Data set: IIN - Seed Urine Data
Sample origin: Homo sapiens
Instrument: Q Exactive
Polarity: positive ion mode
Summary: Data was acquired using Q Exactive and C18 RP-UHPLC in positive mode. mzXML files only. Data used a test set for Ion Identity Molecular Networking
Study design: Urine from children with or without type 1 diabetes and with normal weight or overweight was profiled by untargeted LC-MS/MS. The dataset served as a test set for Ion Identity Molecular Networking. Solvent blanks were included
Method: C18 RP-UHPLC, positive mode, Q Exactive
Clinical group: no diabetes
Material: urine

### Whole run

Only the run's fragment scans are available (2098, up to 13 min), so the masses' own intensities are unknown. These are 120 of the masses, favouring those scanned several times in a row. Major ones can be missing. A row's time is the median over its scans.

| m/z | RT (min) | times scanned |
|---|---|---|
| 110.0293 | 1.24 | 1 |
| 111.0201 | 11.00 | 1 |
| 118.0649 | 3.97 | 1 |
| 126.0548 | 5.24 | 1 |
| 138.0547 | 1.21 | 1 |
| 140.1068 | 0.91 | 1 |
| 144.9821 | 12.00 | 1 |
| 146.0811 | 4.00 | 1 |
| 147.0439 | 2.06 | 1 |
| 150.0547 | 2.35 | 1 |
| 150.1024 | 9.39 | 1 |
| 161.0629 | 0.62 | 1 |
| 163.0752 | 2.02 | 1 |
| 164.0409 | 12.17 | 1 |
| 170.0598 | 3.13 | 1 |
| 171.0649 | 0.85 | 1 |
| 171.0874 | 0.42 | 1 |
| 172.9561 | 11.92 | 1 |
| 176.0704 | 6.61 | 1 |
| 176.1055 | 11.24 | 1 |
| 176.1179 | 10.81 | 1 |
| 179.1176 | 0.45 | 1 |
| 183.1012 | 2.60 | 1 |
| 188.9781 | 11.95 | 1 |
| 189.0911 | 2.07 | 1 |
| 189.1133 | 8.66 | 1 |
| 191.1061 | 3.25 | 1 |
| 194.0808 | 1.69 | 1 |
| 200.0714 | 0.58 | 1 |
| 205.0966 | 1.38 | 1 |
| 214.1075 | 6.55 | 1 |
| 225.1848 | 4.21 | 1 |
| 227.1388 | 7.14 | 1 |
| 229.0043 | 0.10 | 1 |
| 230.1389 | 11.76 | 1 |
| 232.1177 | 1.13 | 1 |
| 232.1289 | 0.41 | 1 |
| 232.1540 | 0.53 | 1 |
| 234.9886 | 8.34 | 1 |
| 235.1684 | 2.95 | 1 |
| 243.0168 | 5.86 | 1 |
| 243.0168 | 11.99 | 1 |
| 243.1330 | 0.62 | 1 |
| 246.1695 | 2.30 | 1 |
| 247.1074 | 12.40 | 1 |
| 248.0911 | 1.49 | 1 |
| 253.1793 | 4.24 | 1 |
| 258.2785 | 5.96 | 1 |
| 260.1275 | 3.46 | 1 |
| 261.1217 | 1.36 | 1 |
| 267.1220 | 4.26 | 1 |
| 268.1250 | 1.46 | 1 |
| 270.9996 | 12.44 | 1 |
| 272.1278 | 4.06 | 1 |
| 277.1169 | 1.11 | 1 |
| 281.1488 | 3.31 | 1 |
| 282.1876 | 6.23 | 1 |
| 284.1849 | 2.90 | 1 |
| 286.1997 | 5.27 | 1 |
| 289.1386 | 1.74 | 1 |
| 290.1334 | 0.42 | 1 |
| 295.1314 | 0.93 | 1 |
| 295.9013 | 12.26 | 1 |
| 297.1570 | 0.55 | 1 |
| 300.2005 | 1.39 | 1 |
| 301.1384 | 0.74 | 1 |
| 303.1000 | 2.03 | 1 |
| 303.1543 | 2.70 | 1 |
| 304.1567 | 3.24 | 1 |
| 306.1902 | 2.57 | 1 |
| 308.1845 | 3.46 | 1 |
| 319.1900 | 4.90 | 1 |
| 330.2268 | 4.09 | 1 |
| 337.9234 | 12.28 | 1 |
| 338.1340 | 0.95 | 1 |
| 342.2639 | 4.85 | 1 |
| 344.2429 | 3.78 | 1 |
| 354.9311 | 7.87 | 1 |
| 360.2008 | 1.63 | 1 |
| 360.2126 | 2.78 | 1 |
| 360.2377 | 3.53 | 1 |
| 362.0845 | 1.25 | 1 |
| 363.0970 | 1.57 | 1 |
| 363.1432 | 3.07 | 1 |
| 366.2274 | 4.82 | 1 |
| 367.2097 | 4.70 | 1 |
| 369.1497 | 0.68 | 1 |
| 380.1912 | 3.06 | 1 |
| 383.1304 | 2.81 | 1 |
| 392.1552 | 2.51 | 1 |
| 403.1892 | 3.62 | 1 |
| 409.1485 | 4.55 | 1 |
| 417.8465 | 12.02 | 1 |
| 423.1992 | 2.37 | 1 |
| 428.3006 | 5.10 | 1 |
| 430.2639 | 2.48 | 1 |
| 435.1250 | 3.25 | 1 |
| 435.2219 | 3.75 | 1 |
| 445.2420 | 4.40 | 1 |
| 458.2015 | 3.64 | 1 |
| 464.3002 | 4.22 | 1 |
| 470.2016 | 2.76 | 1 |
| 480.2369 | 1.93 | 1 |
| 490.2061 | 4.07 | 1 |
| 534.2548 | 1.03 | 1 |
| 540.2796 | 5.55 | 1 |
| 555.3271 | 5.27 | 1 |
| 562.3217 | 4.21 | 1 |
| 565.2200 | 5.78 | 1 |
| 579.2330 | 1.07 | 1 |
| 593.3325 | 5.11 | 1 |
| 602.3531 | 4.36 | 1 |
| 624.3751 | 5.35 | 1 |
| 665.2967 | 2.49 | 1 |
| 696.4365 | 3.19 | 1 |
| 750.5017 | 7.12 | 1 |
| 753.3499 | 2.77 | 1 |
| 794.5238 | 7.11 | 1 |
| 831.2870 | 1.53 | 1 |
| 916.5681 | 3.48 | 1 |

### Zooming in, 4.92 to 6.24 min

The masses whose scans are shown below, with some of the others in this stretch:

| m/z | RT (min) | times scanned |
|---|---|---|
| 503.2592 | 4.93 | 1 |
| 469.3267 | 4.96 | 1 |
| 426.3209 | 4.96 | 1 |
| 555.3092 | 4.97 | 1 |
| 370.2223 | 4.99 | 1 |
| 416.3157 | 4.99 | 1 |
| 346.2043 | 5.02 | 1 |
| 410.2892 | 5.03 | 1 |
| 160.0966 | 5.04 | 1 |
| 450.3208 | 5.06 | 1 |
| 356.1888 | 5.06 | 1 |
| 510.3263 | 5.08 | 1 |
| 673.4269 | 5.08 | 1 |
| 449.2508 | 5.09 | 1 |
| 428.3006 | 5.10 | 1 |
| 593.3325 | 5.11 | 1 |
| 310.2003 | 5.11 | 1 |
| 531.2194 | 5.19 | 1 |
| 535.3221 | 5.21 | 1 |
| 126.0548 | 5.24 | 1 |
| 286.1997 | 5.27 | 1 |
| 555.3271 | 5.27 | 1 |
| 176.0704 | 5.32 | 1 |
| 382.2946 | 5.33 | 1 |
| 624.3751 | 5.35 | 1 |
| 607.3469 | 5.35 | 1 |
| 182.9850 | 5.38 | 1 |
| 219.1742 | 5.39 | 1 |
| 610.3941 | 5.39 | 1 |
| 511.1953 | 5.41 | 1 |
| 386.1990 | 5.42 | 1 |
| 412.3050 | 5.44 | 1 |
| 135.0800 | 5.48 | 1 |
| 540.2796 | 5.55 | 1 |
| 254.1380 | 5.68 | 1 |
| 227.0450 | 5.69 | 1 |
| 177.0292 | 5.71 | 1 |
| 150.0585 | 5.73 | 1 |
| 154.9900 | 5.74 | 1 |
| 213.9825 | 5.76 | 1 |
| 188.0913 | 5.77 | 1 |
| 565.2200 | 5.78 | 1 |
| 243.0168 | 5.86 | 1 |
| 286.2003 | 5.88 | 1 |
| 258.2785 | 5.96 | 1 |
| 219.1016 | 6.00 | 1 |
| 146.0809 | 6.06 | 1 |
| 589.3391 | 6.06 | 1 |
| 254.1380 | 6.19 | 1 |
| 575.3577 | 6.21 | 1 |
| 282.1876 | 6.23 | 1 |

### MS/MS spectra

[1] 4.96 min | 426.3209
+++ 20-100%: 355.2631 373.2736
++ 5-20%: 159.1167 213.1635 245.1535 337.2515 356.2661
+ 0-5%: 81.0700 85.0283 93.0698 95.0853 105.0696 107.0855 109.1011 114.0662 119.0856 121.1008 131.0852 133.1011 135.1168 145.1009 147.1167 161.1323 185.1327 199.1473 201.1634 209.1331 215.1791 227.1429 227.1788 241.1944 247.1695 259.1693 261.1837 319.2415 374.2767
[M+NH4]+ of cholic acid (C24H40O5); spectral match. C12CC(O)CCC1(C)C1CC(O)C3(C)C(C(C)CCC(=O)O)CCC3C1C(O)C2.
Peak assignments: 81.0700 = C6H9+ | 93.0698 = C7H9+ | 95.0853 = C7H11+ | 105.0696 = C8H9+ | 107.0855 = C8H11+ | 109.1011 = C8H13+ | 119.0856 = C9H11+ | 121.1008 = C9H13+ | 131.0852 = C10H11+ | 133.1011 = C10H13+ | 145.1009 = C11H13+ | 147.1167 = C11H15+ | 159.1167 = C12H15+ | 161.1323 = C12H17+ | 185.1327 = C14H17+ | 199.1473 = C15H19+ | 201.1634 = C15H21+ | 209.1331 = C16H17+ | 213.1635 = C16H21+ | 215.1791 = C16H23+ | 227.1429 = C16H19O+ | 227.1788 = C17H23+ | 337.2515 = C24H33O+ | 355.2631 = C24H35O2+ | 373.2736 = C24H37O3+

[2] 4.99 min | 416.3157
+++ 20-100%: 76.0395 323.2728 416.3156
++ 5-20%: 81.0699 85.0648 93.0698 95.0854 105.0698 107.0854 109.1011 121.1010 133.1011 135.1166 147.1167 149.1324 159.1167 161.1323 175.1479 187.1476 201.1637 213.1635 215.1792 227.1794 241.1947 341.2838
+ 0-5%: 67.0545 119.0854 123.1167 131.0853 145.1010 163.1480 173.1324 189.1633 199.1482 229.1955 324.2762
Ion formula C26H42NO3+; adduct and structure open. Estimated probability 1.00.
Peak assignments: 76.0395 = C2H6NO2+ | 81.0699 = C6H9+ | 85.0648 = C5H9O+ | 93.0698 = C7H9+ | 95.0854 = C7H11+ | 105.0698 = C8H9+ | 107.0854 = C8H11+ | 109.1011 = C8H13+ | 119.0854 = C9H11+ | 121.1010 = C9H13+ | 131.0853 = C10H11+ | 133.1011 = C10H13+ | 135.1166 = C10H15+ | 145.1010 = C11H13+ | 147.1167 = C11H15+ | 149.1324 = C11H17+ | 159.1167 = C12H15+ | 161.1323 = C12H17+ | 163.1480 = C12H19+ | 175.1479 = C13H19+ | 187.1476 = C14H19+ | 189.1633 = C14H21+ | 201.1637 = C15H21+ | 213.1635 = C16H21+ | 215.1792 = C16H23+ | 227.1794 = C17H23+ | 229.1955 = C17H25+ | 241.1947 = C18H25+ | 323.2728 = C24H35+ | 341.2838 = C24H37O+ | 416.3156 = C26H42NO3+ precursor

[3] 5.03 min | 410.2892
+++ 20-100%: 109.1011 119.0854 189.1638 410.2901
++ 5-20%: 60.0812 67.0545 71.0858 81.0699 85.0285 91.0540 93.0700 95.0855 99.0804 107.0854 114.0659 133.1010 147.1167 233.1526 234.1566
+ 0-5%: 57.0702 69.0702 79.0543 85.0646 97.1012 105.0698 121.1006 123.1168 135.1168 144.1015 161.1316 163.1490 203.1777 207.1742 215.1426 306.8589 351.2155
Level 3: CAR 16:3;O | C23H39NO5 | [M+H]+.
Peak assignments: 57.0702 = C4H9+ | 60.0812 = C3H10N+ | 67.0545 = C5H7+ | 69.0702 = C5H9+ | 71.0858 = C5H11+ | 79.0543 = C6H7+ | 81.0699 = C6H9+ | 85.0285 = C4H5O2+ | 85.0646 = C5H9O+ | 91.0540 = C7H7+ | 93.0700 = C7H9+ | 95.0855 = C7H11+ | 97.1012 = C7H13+ | 99.0804 = C6H11O+ | 105.0698 = C8H9+ | 107.0854 = C8H11+ | 109.1011 = C8H13+ | 119.0854 = C9H11+ | 121.1006 = C9H13+ | 123.1168 = C9H15+ | 133.1010 = C10H13+ | 135.1168 = C10H15+ | 144.1015 = C7H14NO2+ | 147.1167 = C11H15+ | 161.1316 = C12H17+ | 189.1638 = C14H21+ | 207.1742 = C14H23O+ | 215.1426 = C15H19O+ | 233.1526 = C15H21O2+ | 351.2155 = C20H31O5+ | 410.2901 = C23H40NO5+ precursor

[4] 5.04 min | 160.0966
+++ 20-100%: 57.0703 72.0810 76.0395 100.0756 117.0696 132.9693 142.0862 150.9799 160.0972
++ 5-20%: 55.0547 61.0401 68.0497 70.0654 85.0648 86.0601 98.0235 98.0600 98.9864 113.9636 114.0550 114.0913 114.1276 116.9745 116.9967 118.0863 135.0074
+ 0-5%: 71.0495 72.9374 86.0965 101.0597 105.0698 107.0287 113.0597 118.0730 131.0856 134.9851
Likely formula C7H13NO3 ([M+H]+, ion C7H14NO3+). Estimated probability 0.99.
Peak assignments: 55.0547 = C4H7+ | 57.0703 = C4H9+ | 68.0497 = C4H6N+ | 70.0654 = C4H8N+ | 72.0810 = C4H10N+ | 76.0395 = C2H6NO2+ | 85.0648 = C5H9O+ | 86.0601 = C4H8NO+ | 98.0235 = C4H4NO2+ | 98.0600 = C5H8NO+ | 100.0756 = C5H10NO+ | 114.0550 = C5H8NO2+ | 114.0913 = C6H12NO+ | 118.0863 = C5H12NO2+ | 142.0862 = C7H12NO2+ | 160.0972 = C7H14NO3+ precursor
Candidates for C7H13NO3 [M+H]+, with the chance of each: Gly-C5:0, CCCCC(=O)NCC(=O)O, p=7% | Isovalerylglycine, CC(C)CC(=O)NCC(=O)O, p=4% | 2-methylbutyrylglycine, CCC(C)C(=O)NCC(=O)O, p=3% | none of these, p=86%

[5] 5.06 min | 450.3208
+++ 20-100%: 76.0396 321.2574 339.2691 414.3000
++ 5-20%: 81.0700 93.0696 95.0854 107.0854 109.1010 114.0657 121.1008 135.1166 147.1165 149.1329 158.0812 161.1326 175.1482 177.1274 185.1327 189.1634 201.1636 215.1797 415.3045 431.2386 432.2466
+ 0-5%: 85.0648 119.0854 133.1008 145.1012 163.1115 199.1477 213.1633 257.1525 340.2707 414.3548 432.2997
Neutral formula C26H43NO5 ([M+H]+); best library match Glycoursodeoxycholic acid, SMILES CC(CCC(=O)NCC(=O)O)C1CCC2C3C(O)CC4CC(O)CCC4(C)C3CCC12C. Compound class: Lipids and lipid-like molecules > Steroids and steroid derivatives.
Peak assignments: 76.0396 = C2H6NO2+ | 81.0700 = C6H9+ | 85.0648 = C5H9O+ | 93.0696 = C7H9+ | 95.0854 = C7H11+ | 107.0854 = C8H11+ | 109.1010 = C8H13+ | 119.0854 = C9H11+ | 121.1008 = C9H13+ | 133.1008 = C10H13+ | 135.1166 = C10H15+ | 145.1012 = C11H13+ | 147.1165 = C11H15+ | 149.1329 = C11H17+ | 158.0812 = C7H12NO3+ from *C(C)CCC(=O)NCC(=O)O | 161.1326 = C12H17+ | 163.1115 = C11H15O+ | 175.1482 = C13H19+ | 177.1274 = C12H17O+ | 185.1327 = C14H17+ | 189.1634 = C14H21+ | 199.1477 = C15H19+ | 201.1636 = C15H21+ | 213.1633 = C16H21+ | 215.1797 = C16H23+ | 321.2574 = C24H33+ | 339.2691 = C24H35O+ | 414.3000 = C26H40NO3+

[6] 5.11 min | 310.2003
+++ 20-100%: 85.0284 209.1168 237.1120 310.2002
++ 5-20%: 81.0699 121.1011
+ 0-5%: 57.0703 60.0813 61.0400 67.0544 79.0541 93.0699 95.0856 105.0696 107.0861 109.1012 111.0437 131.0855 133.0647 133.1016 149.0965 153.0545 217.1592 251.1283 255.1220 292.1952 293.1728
Level 3: CAR 10:3 | C17H27NO4 | [M+H]+.
Peak assignments: 57.0703 = C4H9+ | 60.0813 = C3H10N+ | 79.0541 = C6H7+ | 81.0699 = C6H9+ | 85.0284 = C4H5O2+ | 93.0699 = C7H9+ | 95.0856 = C7H11+ | 109.1012 = C8H13+ | 121.1011 = C9H13+ | 149.0965 = C10H13O+ | 209.1168 = C12H17O3+ | 237.1120 = C13H17O4+ | 251.1283 = C14H19O4+ | 310.2002 = C17H28NO4+ precursor

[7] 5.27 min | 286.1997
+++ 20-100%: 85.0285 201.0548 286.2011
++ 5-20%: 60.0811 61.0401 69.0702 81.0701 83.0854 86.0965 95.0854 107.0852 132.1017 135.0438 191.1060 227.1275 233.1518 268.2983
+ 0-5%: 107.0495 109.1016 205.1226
CAR 8:1, C15H27NO4, [M+H]+; acylcarnitine by its class-specific fragments.
Peak assignments: 60.0811 = C3H10N+ | 69.0702 = C5H9+ | 81.0701 = C6H9+ | 83.0854 = C6H11+ | 85.0285 = C4H5O2+ | 86.0965 = C5H12N+ | 95.0854 = C7H11+ | 107.0852 = C8H11+ | 109.1016 = C8H13+ | 132.1017 = C6H14NO2+ | 135.0438 = C8H7O2+ | 191.1060 = C12H15O2+ | 205.1226 = C13H17O2+ | 227.1275 = C12H19O4+ | 286.2011 = C15H28NO4+ precursor

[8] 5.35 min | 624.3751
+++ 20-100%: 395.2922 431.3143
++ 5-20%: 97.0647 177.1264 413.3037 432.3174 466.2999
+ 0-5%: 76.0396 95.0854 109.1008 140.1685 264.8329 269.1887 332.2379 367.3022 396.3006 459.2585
Likely formula C33H50O10 ([M+NH4]+, ion C33H54NO10+). Estimated probability 0.72. Class: Steroids and steroid derivatives.
Peak assignments: 95.0854 = C7H11+ | 97.0647 = C6H9O+ | 177.1264 = C12H17O+ | 269.1887 = C19H25O+ | 395.2922 = C27H39O2+ | 413.3037 = C27H41O3+ | 431.3143 = C27H43O4+ | 466.2999 = C22H44NO9+

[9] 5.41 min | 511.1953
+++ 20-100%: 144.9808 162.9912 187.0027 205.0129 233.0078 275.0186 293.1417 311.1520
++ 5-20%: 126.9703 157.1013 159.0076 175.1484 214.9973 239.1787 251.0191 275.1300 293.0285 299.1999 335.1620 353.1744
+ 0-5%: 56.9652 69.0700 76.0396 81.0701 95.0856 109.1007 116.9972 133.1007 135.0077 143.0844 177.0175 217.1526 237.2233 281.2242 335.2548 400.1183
Mass differences fit C6H8O6 to 335.1620. Fragments with one fitting formula: 157.1013 C12H13+. No confident formula. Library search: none.

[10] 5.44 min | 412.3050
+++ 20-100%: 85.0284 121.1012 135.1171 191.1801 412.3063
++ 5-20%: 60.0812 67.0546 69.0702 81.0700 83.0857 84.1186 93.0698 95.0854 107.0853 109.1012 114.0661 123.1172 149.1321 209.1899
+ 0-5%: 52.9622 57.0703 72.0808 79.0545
acylcarnitine; CAR 16:2;O; C23H41NO5; [M+H]+.
Peak assignments: 57.0703 = C4H9+ | 60.0812 = C3H10N+ | 67.0546 = C5H7+ | 69.0702 = C5H9+ | 72.0808 = C4H10N+ | 79.0545 = C6H7+ | 81.0700 = C6H9+ | 83.0857 = C6H11+ | 85.0284 = C4H5O2+ | 93.0698 = C7H9+ | 95.0854 = C7H11+ | 107.0853 = C8H11+ | 109.1012 = C8H13+ | 121.1012 = C9H13+ | 123.1172 = C9H15+ | 135.1171 = C10H15+ | 149.1321 = C11H17+ | 191.1801 = C14H23+ | 209.1899 = C14H25O+ | 412.3063 = C23H42NO5+ precursor

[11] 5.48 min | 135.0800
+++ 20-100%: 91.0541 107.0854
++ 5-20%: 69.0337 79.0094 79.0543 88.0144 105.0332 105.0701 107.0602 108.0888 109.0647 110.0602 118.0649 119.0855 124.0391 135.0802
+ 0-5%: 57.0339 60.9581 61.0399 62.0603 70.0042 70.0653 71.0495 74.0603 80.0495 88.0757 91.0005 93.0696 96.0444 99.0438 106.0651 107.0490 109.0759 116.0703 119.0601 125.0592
Ion formula C9H11O+; adduct and structure open. Possibly formed in the source. Estimated probability 0.99.
Peak assignments: 69.0337 = C4H5O+ | 79.0543 = C6H7+ | 91.0541 = C7H7+ | 93.0696 = C7H9+ | 105.0332 = C7H5O+ | 105.0701 = C8H9+ | 107.0854 = C8H11+ | 109.0647 = C7H9O+ | 135.0802 = C9H11O+ precursor

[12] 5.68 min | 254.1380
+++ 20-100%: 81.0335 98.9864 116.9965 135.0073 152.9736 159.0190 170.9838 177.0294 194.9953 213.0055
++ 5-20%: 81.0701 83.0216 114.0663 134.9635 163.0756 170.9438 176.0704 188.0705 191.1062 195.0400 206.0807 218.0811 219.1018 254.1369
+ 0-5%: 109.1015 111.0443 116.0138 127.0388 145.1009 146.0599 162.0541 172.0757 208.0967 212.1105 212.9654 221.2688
Likely calcium adduct ion: CaC7H24N3O4+. Estimated probability 0.56.

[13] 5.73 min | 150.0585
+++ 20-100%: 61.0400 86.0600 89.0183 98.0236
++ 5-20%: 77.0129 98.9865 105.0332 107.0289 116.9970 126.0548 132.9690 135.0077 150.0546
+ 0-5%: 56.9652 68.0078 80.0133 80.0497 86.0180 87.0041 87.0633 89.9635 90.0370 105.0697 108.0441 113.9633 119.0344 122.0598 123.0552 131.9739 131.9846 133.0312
Fragments with one fitting formula: 86.0600 C4H8NO+. No confident formula. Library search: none.

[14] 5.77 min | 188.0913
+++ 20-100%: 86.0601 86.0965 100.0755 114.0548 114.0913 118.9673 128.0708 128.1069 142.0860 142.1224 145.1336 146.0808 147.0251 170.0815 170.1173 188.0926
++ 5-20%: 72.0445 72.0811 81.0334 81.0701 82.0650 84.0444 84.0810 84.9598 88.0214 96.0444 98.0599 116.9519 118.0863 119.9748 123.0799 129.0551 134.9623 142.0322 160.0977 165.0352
Likely formula C8H13NO4 ([M+H]+, ion C8H14NO4+). Estimated probability 0.79.
Peak assignments: 72.0445 = C3H6NO+ | 72.0811 = C4H10N+ | 81.0334 = C5H5O+ | 81.0701 = C6H9+ | 82.0650 = C5H8N+ | 84.0444 = C4H6NO+ | 84.0810 = C5H10N+ | 86.0601 = C4H8NO+ | 86.0965 = C5H12N+ | 96.0444 = C5H6NO+ | 98.0599 = C5H8NO+ | 100.0755 = C5H10NO+ | 114.0548 = C5H8NO2+ | 114.0913 = C6H12NO+ | 118.0863 = C5H12NO2+ | 128.0708 = C6H10NO2+ | 129.0551 = C6H9O3+ | 142.0860 = C7H12NO2+ | 146.0808 = C6H12NO3+ | 160.0977 = C7H14NO3+ | 170.0815 = C8H12NO3+ | 188.0926 = C8H14NO4+ precursor

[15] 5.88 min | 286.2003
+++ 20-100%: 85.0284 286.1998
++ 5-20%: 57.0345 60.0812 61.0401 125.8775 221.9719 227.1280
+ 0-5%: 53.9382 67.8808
CAR 8:1, C15H27NO4, [M+H]+; acylcarnitine by its class-specific fragments.
Peak assignments: 60.0812 = C3H10N+ | 85.0284 = C4H5O2+ | 227.1280 = C12H19O4+ | 286.1998 = C15H28NO4+ precursor

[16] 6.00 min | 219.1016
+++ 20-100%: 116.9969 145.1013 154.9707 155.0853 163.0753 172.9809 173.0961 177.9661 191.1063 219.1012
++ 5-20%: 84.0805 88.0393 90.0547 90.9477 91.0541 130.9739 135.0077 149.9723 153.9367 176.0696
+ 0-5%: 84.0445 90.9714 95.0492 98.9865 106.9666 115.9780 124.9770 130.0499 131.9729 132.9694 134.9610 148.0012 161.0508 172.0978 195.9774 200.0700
Mass differences fit CO to 191.1063, CH2O2 to 173.0961, CH2O2 + H2O to 155.0853, C2H2O3 to 145.1013. Fragments with one fitting formula: 155.0853 C12H11+, 145.1013 C11H13+, 95.0492 C6H7O+, 91.0541 C7H7+, 84.0805 C5H10N+, 84.0445 C4H6NO+. No confident formula. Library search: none.

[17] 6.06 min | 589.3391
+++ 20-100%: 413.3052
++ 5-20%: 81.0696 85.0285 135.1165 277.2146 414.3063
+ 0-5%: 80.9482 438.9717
Likely formula C33H48O9 ([M+H]+, ion C33H49O9+). Estimated probability 0.71.
Peak assignments: 81.0696 = C6H9+ | 85.0285 = C4H5O2+ | 135.1165 = C10H15+ | 413.3052 = C27H41O3+

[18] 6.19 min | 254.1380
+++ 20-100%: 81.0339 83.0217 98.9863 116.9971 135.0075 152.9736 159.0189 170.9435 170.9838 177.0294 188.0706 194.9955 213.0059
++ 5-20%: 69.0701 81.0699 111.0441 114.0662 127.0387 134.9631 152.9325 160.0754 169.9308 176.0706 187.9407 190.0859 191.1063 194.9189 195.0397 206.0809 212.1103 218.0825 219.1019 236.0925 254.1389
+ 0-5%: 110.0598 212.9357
Likely calcium adduct ion: CaC7H24N3O4+. Estimated probability 0.56.

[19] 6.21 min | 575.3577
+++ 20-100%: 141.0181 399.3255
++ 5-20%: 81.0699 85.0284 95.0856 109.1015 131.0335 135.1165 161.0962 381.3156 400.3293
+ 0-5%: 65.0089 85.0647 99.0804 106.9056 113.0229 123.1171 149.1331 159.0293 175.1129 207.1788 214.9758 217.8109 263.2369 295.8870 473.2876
Mass differences fit C6H8O6 to 399.3255. Fragments with one fitting formula: 135.1165 C10H15+, 109.1015 C8H13+, 95.0856 C7H11+, 85.0284 C4H5O2+, 81.0699 C6H9+. No confident formula. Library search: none.

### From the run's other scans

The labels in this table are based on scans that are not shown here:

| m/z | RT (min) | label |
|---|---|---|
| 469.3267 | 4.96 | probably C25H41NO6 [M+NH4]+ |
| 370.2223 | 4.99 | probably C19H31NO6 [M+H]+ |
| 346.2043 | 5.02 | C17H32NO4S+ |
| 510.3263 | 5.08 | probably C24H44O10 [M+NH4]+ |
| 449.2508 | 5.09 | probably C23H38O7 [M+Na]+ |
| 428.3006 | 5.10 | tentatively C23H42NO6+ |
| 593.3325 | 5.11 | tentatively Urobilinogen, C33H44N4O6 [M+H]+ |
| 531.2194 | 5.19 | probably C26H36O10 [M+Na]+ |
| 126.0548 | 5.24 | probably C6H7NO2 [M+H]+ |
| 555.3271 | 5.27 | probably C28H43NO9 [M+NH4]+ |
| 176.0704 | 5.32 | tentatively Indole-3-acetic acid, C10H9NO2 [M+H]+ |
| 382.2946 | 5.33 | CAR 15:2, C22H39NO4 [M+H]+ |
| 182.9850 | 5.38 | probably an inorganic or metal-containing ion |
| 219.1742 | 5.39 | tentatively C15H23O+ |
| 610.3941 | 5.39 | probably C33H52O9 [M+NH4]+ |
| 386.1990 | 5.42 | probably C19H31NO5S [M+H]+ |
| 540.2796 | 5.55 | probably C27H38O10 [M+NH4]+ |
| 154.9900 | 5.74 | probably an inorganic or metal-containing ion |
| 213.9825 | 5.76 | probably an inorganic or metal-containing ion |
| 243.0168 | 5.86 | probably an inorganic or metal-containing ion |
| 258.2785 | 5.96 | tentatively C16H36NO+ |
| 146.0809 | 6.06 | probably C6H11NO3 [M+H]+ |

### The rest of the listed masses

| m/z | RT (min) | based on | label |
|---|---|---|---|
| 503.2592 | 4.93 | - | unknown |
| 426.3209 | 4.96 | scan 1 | putatively cholic acid, C24H40O5 [M+NH4]+ |
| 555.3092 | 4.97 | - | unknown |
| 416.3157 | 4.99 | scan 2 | C26H42NO3+ |
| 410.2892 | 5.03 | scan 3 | CAR 16:3;O, C23H39NO5 [M+H]+ |
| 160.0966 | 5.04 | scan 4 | probably C7H13NO3 [M+H]+ |
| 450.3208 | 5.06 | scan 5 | putatively Glycoursodeoxycholic acid, C26H43NO5 [M+H]+ |
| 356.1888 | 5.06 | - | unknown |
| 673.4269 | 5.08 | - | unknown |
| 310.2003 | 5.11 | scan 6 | CAR 10:3, C17H27NO4 [M+H]+ |
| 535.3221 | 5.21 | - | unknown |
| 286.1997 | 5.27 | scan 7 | CAR 8:1, C15H27NO4 [M+H]+ |
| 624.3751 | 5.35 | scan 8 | probably C33H50O10 [M+NH4]+ |
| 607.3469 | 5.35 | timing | probably [M+H]+ of the molecule that gives 624.3751 (C33H50O10) |
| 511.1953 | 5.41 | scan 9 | unknown |
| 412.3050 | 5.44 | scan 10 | CAR 16:2;O, C23H41NO5 [M+H]+ |
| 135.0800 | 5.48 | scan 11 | C9H11O+ |
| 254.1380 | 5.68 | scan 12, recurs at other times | probably a calcium adduct ion (perhaps background, or a peak's tail) |
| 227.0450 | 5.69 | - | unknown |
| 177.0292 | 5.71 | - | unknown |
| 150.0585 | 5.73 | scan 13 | unknown |
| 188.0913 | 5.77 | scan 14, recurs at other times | probably C8H13NO4 [M+H]+ (perhaps background, or a peak's tail) |
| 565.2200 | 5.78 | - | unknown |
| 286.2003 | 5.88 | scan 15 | CAR 8:1, C15H27NO4 [M+H]+ |
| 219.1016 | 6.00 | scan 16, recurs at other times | unknown (perhaps background, or a peak's tail) |
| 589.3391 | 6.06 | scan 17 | probably C33H48O9 [M+H]+ |
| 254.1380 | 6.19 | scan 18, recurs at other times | probably a calcium adduct ion (perhaps background, or a peak's tail) |
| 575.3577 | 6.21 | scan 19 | unknown |
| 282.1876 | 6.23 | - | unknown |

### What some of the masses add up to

- At 5.35 min, 2 masses probably come from one molecule, C33H50O10: 624.3751 [M+NH4]+ and 607.3469 [M+H]+.